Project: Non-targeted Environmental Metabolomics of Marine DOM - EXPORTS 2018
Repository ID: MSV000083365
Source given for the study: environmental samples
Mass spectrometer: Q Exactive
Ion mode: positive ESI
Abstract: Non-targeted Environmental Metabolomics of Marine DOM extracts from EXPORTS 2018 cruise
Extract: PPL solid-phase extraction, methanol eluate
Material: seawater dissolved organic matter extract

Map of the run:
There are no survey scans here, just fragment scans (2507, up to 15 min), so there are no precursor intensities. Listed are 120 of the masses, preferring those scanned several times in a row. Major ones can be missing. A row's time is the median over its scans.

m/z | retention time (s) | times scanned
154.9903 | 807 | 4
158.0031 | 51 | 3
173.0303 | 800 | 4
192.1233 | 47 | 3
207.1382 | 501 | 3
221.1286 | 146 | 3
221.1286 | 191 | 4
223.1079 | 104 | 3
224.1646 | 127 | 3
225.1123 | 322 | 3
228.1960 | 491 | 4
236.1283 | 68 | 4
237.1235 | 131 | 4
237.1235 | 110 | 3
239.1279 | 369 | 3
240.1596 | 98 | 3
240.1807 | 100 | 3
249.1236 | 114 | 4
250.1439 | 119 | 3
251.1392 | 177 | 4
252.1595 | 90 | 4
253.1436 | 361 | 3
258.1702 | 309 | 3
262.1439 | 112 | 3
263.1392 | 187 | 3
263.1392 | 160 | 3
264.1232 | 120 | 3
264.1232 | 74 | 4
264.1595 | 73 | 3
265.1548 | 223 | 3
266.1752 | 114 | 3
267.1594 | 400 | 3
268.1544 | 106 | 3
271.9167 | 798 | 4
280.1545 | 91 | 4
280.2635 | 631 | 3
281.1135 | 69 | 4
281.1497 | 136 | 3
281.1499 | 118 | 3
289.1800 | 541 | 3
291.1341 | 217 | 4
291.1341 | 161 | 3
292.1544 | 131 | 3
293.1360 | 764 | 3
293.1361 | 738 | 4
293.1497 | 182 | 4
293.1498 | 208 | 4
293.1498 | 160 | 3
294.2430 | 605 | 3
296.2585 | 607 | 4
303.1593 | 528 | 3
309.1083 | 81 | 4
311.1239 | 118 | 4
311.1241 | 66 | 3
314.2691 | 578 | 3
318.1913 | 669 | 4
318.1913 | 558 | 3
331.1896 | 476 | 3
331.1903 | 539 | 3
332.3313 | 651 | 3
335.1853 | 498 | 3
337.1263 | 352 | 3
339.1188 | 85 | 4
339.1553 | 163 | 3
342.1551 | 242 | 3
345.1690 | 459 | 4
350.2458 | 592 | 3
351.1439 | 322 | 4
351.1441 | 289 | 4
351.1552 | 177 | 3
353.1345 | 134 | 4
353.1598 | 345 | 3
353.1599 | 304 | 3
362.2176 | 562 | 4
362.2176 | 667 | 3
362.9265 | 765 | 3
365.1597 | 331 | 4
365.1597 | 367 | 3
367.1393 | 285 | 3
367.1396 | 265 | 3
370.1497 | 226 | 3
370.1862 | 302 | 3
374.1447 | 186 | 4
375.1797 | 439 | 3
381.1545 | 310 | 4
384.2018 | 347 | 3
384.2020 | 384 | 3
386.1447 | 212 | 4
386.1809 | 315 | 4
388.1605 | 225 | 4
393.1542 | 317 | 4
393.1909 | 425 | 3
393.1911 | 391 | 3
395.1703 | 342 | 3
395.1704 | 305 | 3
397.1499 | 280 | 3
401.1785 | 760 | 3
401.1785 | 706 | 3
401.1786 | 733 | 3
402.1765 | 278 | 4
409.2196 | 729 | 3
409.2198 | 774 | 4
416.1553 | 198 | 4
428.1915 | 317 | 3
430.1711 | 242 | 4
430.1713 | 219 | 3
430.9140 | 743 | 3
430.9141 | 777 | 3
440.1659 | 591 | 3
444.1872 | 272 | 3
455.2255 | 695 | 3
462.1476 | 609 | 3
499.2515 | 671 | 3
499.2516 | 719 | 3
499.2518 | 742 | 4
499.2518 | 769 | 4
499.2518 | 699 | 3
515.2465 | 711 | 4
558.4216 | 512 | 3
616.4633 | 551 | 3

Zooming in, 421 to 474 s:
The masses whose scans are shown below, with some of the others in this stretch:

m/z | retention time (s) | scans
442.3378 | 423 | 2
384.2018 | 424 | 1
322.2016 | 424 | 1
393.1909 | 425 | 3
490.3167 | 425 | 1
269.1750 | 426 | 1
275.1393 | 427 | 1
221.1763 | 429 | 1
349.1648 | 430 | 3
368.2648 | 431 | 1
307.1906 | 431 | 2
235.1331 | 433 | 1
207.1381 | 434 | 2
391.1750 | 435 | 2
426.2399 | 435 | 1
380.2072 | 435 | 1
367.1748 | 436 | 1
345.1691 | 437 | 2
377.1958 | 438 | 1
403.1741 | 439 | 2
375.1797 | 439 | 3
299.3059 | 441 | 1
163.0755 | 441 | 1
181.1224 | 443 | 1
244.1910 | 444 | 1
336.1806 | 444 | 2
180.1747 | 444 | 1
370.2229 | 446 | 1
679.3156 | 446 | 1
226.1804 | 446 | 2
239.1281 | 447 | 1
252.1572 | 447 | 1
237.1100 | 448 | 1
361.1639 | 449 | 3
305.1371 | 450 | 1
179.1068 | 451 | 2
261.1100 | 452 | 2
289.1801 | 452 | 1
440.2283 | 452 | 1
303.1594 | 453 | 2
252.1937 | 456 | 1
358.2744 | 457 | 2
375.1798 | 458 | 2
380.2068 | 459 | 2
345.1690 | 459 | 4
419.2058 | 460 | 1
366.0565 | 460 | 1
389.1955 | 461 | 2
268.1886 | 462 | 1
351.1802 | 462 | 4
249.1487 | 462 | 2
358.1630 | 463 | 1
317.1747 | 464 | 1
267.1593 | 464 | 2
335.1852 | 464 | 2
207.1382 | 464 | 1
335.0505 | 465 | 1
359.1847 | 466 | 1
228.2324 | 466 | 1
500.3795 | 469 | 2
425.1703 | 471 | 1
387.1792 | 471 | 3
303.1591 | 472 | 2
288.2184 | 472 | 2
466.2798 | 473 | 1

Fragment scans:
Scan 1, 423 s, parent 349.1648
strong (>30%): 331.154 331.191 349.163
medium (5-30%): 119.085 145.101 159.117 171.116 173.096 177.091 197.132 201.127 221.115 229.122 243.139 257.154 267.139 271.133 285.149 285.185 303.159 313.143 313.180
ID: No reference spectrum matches. No formula scored well. Neutral losses: H2O to 331.154, 2 H2O to 313.143, CH2O2 to 303.159, CH2O2 + H2O to 285.149. Low-mass fragments fit 171.116 C13H15+, 159.117 C12H15+, 145.101 C11H13+, 119.085 C9H11+.

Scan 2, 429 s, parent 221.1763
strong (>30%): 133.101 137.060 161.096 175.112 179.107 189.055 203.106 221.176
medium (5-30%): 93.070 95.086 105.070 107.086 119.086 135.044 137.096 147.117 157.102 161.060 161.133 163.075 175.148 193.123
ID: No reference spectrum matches. No formula scored well. Low-mass fragments fit 161.133 C12H17+, 147.117 C11H15+.

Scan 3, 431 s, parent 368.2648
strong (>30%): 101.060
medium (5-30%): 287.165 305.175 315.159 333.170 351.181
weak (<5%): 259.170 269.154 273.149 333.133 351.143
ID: C17H38NO7+; most likely C17H34O7 as [M+NH4]+. No structure assigned. (p = 0.90).
Peaks: 101.060 = C5H9O2+

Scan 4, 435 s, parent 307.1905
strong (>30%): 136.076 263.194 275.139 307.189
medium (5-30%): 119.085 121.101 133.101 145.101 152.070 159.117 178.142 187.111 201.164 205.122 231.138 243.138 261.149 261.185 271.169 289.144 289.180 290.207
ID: The ion is C18H27O4+.

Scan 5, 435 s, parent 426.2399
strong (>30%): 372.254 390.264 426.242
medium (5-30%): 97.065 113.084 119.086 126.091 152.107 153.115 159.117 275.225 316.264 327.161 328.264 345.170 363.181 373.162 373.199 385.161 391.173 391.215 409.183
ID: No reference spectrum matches. No formula scored well. Neutral losses: HCl to 390.264, H3PO4 to 328.264. Low-mass fragments fit 159.117 C12H15+, 152.107 C9H14NO+, 126.091 C7H12NO+, 119.086 C9H11+, 97.065 C6H9O+.

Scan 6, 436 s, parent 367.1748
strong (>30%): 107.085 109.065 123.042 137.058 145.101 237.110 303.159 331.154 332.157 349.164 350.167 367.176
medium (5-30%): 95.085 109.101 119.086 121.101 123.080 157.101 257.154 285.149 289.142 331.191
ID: C19H27O7+; most likely C19H26O7 as [M+H]+. No structure assigned. This scan alone may not settle the call. (p = 0.81).
Peaks: 367.176 = precursor; 349.164 = C19H25O6+ (loss of H2O); 331.154 = C19H23O5+ (loss of 2 H2O); 303.159 = C18H23O4+ (loss of CH2O2 + H2O); 285.149 = C18H21O3+; 257.154 = C17H21O2+; 157.101 = C12H13+; 145.101 = C11H13+; 121.101 = C9H13+; 119.086 = C9H11+; 109.101 = C8H13+; 109.065 = C7H9O+; 107.085 = C8H11+; 95.085 = C7H11+

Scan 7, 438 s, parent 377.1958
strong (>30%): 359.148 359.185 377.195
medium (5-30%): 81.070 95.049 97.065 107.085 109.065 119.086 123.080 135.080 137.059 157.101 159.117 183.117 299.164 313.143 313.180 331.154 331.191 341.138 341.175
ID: C21H29O6+; most likely C21H28O6 as [M+H]+. No structure assigned. (p = 0.89).
Peaks: 377.195 = precursor; 359.185 = C21H27O5+ (loss of H2O); 341.175 = C21H25O4+ (loss of 2 H2O); 331.191 = C20H27O4+ (loss of CH2O2); 331.154 = C19H23O5+ (loss of C2H6O); 313.180 = C20H25O3+ (loss of CH2O2 + H2O); 313.143 = C19H21O4+; 299.164 = C19H23O3+ (loss of C2H6O3); 183.117 = C14H15+; 159.117 = C12H15+; 157.101 = C12H13+; 137.059 = C8H9O2+; 135.080 = C9H11O+; 119.086 = C9H11+; 109.065 = C7H9O+; 107.085 = C8H11+; 97.065 = C6H9O+; 95.049 = C6H7O+; 81.070 = C6H9+

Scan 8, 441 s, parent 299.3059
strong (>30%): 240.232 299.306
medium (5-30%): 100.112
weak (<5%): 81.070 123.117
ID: C18H39N2O+; most likely C18H38N2O as [M+H]+. No structure assigned. (p = 0.77).
Peaks: 299.306 = precursor; 240.232 = C15H30NO+ (loss of C3H9N); 123.117 = C9H15+; 100.112 = C6H14N+; 81.070 = C6H9+

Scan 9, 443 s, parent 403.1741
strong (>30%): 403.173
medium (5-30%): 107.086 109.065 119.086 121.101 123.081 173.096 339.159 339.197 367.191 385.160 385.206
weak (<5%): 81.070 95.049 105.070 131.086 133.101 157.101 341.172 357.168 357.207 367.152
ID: Tentative composition C20H28NaO7+. This scan alone may not settle the call. (p = 0.77).
Peaks: 403.173 = precursor; 357.168 = C19H26NaO5+ (loss of CH2O2); 341.172 = C19H26NaO4+ (loss of CH2O3); 173.096 = C12H13O+; 157.101 = C12H13+; 133.101 = C10H13+; 131.086 = C10H11+; 121.101 = C9H13+; 119.086 = C9H11+; 109.065 = C7H9O+; 107.086 = C8H11+; 105.070 = C8H9+; 95.049 = C6H7O+; 81.070 = C6H9+

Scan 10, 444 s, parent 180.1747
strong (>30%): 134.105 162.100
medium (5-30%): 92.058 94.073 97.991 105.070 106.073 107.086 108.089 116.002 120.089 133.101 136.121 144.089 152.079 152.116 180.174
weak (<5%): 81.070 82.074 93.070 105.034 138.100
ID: Tentative composition C12H22N+. May be an in-source fragment.

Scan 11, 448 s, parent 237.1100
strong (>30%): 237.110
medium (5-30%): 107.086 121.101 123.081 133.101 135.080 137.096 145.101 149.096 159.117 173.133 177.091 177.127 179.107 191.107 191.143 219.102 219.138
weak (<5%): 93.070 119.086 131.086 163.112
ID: Tentative composition C11H18NaO4+. (p = 0.59).
Peaks: 237.110 = precursor; 179.107 = C11H15O2+; 177.091 = C11H13O2+; 163.112 = C11H15O+; 149.096 = C10H13O+; 145.101 = C11H13+; 137.096 = C9H13O+; 135.080 = C9H11O+; 133.101 = C10H13+; 131.086 = C10H11+; 121.101 = C9H13+; 119.086 = C9H11+; 107.086 = C8H11+; 93.070 = C7H9+

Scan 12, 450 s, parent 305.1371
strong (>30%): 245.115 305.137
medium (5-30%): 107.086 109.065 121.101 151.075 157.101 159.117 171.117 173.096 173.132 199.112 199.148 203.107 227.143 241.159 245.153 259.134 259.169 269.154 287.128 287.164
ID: C15H22NaO5+; most likely C15H22O5 as [M+Na]+. No structure assigned. (p = 0.77).
Peaks: 305.137 = precursor; 245.115 = C13H18NaO3+ (loss of C2H4O2); 203.107 = C13H15O2+; 199.112 = C14H15O+; 173.132 = C13H17+; 173.096 = C12H13O+; 171.117 = C13H15+; 159.117 = C12H15+; 157.101 = C12H13+; 151.075 = C9H11O2+; 121.101 = C9H13+; 109.065 = C7H9O+; 107.086 = C8H11+

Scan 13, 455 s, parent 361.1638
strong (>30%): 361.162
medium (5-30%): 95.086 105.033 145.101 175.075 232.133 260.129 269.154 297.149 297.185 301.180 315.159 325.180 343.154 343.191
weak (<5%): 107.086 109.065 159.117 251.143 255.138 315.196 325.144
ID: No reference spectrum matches. No formula scored well. Neutral losses: H2O to 343.154, 2 H2O to 325.144, CH2O2 to 315.159, CH2O2 + H2O to 297.149. Low-mass fragments fit 159.117 C12H15+, 145.101 C11H13+, 109.065 C7H9O+, 107.086 C8H11+, 95.086 C7H11+.

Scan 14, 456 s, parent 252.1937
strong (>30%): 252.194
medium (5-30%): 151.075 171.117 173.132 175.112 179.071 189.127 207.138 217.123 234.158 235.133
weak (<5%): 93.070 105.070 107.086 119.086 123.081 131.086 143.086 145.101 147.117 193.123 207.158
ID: The ion is C13H27NNaO2+. This ion alone may not settle the call.

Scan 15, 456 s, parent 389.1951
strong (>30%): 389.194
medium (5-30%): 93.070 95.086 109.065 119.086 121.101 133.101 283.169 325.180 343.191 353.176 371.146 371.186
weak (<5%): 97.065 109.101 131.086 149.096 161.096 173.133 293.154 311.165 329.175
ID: Tentative composition C22H29O6+. (p = 0.80).
Peaks: 389.194 = precursor; 371.186 = C22H27O5+ (loss of H2O); 353.176 = C22H25O4+ (loss of 2 H2O); 343.191 = C21H27O4+ (loss of CH2O2); 329.175 = C20H25O4+ (loss of C2H4O2); 325.180 = C21H25O3+ (loss of CH2O2 + H2O); 311.165 = C20H23O3+ (loss of C2H6O3); 293.154 = C20H21O2+; 283.169 = C19H23O2+; 173.133 = C13H17+; 161.096 = C11H13O+; 149.096 = C10H13O+; 133.101 = C10H13+; 131.086 = C10H11+; 121.101 = C9H13+; 119.086 = C9H11+; 109.101 = C8H13+; 109.065 = C7H9O+; 97.065 = C6H9O+; 95.086 = C7H11+; 93.070 = C7H9+

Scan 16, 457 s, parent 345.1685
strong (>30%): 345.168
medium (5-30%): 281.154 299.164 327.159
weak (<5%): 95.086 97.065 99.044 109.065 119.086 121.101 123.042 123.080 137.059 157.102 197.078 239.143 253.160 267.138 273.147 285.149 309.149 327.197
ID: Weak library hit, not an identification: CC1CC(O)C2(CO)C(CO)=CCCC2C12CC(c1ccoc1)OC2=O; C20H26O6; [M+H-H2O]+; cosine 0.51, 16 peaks. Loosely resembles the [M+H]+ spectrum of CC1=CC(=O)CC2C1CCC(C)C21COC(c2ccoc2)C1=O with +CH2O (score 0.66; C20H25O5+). No formula scored well. Neutral losses: H2O to 327.159. Low-mass fragments fit 157.102 C12H13+, 121.101 C9H13+, 119.086 C9H11+, 109.065 C7H9O+, 99.044 C5H7O2+, 97.065 C6H9O+, 95.086 C7H11+.

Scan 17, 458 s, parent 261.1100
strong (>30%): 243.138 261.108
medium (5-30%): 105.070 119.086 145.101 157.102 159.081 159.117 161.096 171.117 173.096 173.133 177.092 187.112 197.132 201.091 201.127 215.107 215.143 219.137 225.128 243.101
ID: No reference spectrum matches. No formula scored well. Neutral losses: H2O to 243.101. Low-mass fragments fit 159.117 C12H15+, 145.101 C11H13+, 119.086 C9H11+, 105.070 C8H9+.

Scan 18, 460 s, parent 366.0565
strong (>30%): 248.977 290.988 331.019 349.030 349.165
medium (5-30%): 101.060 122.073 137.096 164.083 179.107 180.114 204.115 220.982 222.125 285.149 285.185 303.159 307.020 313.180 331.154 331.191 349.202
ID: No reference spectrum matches. Ranked ion formulas (unconfirmed): C17H17ClNO4S+, score 0.28; C10H18NNaO10P+, score 0.23. Neutral losses: NH3 to 349.030, H2O + NH3 to 331.019. Low-mass fragments fit 137.096 C9H13O+, 101.060 C5H9O2+.

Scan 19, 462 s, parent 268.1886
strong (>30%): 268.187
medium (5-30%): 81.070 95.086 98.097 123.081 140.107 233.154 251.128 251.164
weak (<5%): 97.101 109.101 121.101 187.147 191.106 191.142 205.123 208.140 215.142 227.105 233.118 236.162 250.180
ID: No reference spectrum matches. No formula scored well. Neutral losses: CH4O to 236.162. Low-mass fragments fit 121.101 C9H13+, 98.097 C6H12N+, 97.101 C7H13+.

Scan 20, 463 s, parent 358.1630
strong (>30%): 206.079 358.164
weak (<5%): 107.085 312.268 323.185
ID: Tentative composition C18H25NNaO5+. (p = 0.89).
Peaks: 358.164 = precursor; 206.079 = C9H13NNaO3+

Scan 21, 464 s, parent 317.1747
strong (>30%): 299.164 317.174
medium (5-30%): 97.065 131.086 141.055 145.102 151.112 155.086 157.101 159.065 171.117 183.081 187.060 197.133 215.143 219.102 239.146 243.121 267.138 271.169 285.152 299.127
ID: The ion is C19H25O4+. (p = 0.99).
Peaks: 317.174 = precursor; 299.164 = C19H23O3+ (loss of H2O); 271.169 = C18H23O2+ (loss of CH2O2); 267.138 = C18H19O2+; 219.102 = C13H15O3+ (loss of C6H10O); 215.143 = C15H19O+; 197.133 = C15H17+; 183.081 = C13H11O+; 171.117 = C13H15+; 159.065 = C7H11O4+; 157.101 = C12H13+; 155.086 = C12H11+; 151.112 = C10H15O+; 145.102 = C11H13+; 141.055 = C7H9O3+; 131.086 = C10H11+; 97.065 = C6H9O+

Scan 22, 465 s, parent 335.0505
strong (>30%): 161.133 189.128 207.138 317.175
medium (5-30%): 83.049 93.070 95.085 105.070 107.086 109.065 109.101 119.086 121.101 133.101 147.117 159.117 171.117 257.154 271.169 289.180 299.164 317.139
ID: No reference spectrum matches. No formula scored well. Low-mass fragments fit 133.101 C10H13+, 121.101 C9H13+, 119.086 C9H11+, 109.101 C8H13+, 109.065 C7H9O+, 107.086 C8H11+, 105.070 C8H9+, 95.085 C7H11+, 93.070 C7H9+, 83.049 C5H7O+.

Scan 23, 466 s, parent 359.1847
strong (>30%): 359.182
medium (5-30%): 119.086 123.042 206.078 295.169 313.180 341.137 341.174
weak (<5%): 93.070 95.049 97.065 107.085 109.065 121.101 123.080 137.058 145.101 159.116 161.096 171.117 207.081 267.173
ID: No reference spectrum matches. No formula scored well. Neutral losses: H2O to 341.174, CH2O2 to 313.180, CH2O2 + H2O to 295.169. Low-mass fragments fit 171.117 C13H15+, 159.116 C12H15+, 145.101 C11H13+, 121.101 C9H13+, 119.086 C9H11+, 109.065 C7H9O+, 107.085 C8H11+, 97.065 C6H9O+, 95.049 C6H7O+, 93.070 C7H9+.

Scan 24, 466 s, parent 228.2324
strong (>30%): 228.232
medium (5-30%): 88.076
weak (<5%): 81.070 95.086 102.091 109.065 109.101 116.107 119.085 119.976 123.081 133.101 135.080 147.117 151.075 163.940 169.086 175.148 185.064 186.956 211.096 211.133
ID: C14H30NO+; most likely C14H29NO as [M+H]+. No structure assigned.

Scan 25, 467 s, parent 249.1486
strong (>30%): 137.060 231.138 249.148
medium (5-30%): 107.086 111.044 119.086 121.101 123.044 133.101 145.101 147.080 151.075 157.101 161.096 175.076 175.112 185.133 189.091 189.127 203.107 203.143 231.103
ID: The ion is C15H21O3+. (p = 1.00).
Peaks: 249.148 = precursor; 231.138 = C15H19O2+ (loss of H2O); 203.143 = C14H19O+ (loss of CH2O2); 203.107 = C13H15O2+ (loss of C2H6O); 189.127 = C13H17O+ (loss of C2H4O2); 189.091 = C12H13O2+ (loss of C3H8O); 185.133 = C14H17+ (loss of CH2O2 + H2O); 175.112 = C12H15O+ (loss of C3H6O2); 175.076 = C11H11O2+ (loss of C4H10O); 161.096 = C11H13O+ (loss of C4H8O2); 157.101 = C12H13+ (loss of C3H8O3); 151.075 = C9H11O2+ (loss of C6H10O); 147.080 = C10H11O+; 145.101 = C11H13+; 137.060 = C8H9O2+; 133.101 = C10H13+; 123.044 = C7H7O2+; 121.101 = C9H13+; 119.086 = C9H11+; 111.044 = C6H7O2+; 107.086 = C8H11+

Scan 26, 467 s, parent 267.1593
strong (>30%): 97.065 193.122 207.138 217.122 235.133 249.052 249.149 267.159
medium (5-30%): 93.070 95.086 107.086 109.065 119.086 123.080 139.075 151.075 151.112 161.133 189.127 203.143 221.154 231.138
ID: The ion is C15H23O4+. (p = 1.00).
Peaks: 267.159 = precursor; 249.149 = C15H21O3+ (loss of H2O); 235.133 = C14H19O3+ (loss of CH4O); 231.138 = C15H19O2+ (loss of 2 H2O); 221.154 = C14H21O2+ (loss of CH2O2); 217.122 = C14H17O2+; 207.138 = C13H19O2+ (loss of C2H4O2); 203.143 = C14H19O+ (loss of CH2O2 + H2O); 193.122 = C12H17O2+ (loss of C3H6O2); 189.127 = C13H17O+ (loss of C2H6O3); 161.133 = C12H17+; 151.112 = C10H15O+; 151.075 = C9H11O2+; 139.075 = C8H11O2+; 119.086 = C9H11+; 109.065 = C7H9O+; 107.086 = C8H11+; 97.065 = C6H9O+; 95.086 = C7H11+; 93.070 = C7H9+

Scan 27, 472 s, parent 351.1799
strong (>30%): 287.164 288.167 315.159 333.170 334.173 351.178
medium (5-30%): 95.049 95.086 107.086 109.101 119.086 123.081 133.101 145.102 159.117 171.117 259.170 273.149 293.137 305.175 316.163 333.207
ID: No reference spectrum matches. No formula scored well. Neutral losses: H2O to 333.170, 2 H2O to 315.159, CH2O2 to 305.175, CH2O2 + H2O to 287.164. Low-mass fragments fit 171.117 C13H15+, 159.117 C12H15+, 145.102 C11H13+, 133.101 C10H13+, 119.086 C9H11+, 109.101 C8H13+, 107.086 C8H11+, 95.086 C7H11+, 95.049 C6H7O+.

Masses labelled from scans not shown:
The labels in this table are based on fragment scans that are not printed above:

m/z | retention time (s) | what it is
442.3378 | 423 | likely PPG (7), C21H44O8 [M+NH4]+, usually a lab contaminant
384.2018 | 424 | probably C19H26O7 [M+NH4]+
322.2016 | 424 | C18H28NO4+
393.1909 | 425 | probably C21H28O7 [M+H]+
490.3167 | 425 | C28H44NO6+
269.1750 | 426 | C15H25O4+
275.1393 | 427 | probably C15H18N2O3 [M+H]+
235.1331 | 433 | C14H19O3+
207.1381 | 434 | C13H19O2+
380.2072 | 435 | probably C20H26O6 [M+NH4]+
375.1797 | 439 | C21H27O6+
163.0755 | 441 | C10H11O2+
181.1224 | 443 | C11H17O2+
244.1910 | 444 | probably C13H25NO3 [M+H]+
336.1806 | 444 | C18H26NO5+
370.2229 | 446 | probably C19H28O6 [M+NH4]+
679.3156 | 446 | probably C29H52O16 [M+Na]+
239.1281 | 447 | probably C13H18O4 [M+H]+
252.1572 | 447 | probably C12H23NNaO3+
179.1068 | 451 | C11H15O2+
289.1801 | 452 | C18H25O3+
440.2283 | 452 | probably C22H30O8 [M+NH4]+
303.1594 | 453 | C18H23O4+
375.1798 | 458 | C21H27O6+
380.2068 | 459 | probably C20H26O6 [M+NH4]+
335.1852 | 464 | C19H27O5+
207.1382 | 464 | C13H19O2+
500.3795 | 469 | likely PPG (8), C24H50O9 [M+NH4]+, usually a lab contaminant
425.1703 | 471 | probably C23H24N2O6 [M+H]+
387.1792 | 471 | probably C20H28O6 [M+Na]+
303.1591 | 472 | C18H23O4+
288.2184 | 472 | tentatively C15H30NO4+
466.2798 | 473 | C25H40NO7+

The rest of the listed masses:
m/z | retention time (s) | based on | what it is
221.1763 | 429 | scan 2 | not assigned
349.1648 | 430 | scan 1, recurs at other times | not assigned (perhaps background, or a peak's tail)
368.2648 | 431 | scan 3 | probably C17H34O7 [M+NH4]+
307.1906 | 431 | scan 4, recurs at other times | probably C18H27O4+ (perhaps background, or a peak's tail)
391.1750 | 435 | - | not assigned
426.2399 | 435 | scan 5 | not assigned
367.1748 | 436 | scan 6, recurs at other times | probably C19H26O7 [M+H]+ (perhaps background, or a peak's tail)
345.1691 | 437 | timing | probably [M+H-H2O]+ of the molecule that gives 380.2072 (C20H26O6)
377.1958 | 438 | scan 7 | probably C21H28O6 [M+H]+
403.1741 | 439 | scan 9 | tentatively C20H28NaO7+
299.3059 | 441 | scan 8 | probably C18H38N2O [M+H]+
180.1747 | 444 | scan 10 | tentatively C12H22N+
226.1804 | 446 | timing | probably [M+H-H2O]+ of the molecule that gives 244.1910 (C13H25NO3)
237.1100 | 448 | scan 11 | tentatively C11H18NaO4+
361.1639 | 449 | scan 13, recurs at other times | not assigned (perhaps background, or a peak's tail)
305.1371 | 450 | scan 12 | probably C15H22O5 [M+Na]+
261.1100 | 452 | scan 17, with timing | probably [M+Na]+ of the molecule that gives 239.1281 (C13H18O4)
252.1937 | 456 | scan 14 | probably C13H27NNaO2+
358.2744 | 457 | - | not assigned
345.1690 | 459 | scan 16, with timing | probably [M+H-H2O]+ of the molecule that gives 380.2068 (C20H26O6)
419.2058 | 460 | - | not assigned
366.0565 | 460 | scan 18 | not assigned
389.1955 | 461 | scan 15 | tentatively C22H29O6+
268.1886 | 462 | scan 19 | not assigned
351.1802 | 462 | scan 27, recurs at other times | not assigned (perhaps background, or a peak's tail)
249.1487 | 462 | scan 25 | C15H21O3+
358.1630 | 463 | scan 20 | tentatively C18H25NNaO5+
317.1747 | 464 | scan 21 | C19H25O4+
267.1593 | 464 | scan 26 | C15H23O4+
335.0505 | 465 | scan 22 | not assigned
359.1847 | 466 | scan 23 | not assigned
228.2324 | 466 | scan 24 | probably C14H29NO [M+H]+

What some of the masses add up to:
- At 435 s, 2 masses probably come from one molecule, C20H26O6: 380.2072 [M+NH4]+ and 345.1691 [M+H-H2O]+.
- At 444 s, 2 masses probably come from one molecule, C13H25NO3: 244.1910 [M+H]+ and 226.1804 [M+H-H2O]+.
- At 447 s, 2 masses probably come from one molecule, C13H18O4: 239.1281 [M+H]+ and 261.1100 [M+Na]+.
- At 459 s, 2 masses probably come from one molecule, C20H26O6: 380.2068 [M+NH4]+ and 345.1690 [M+H-H2O]+.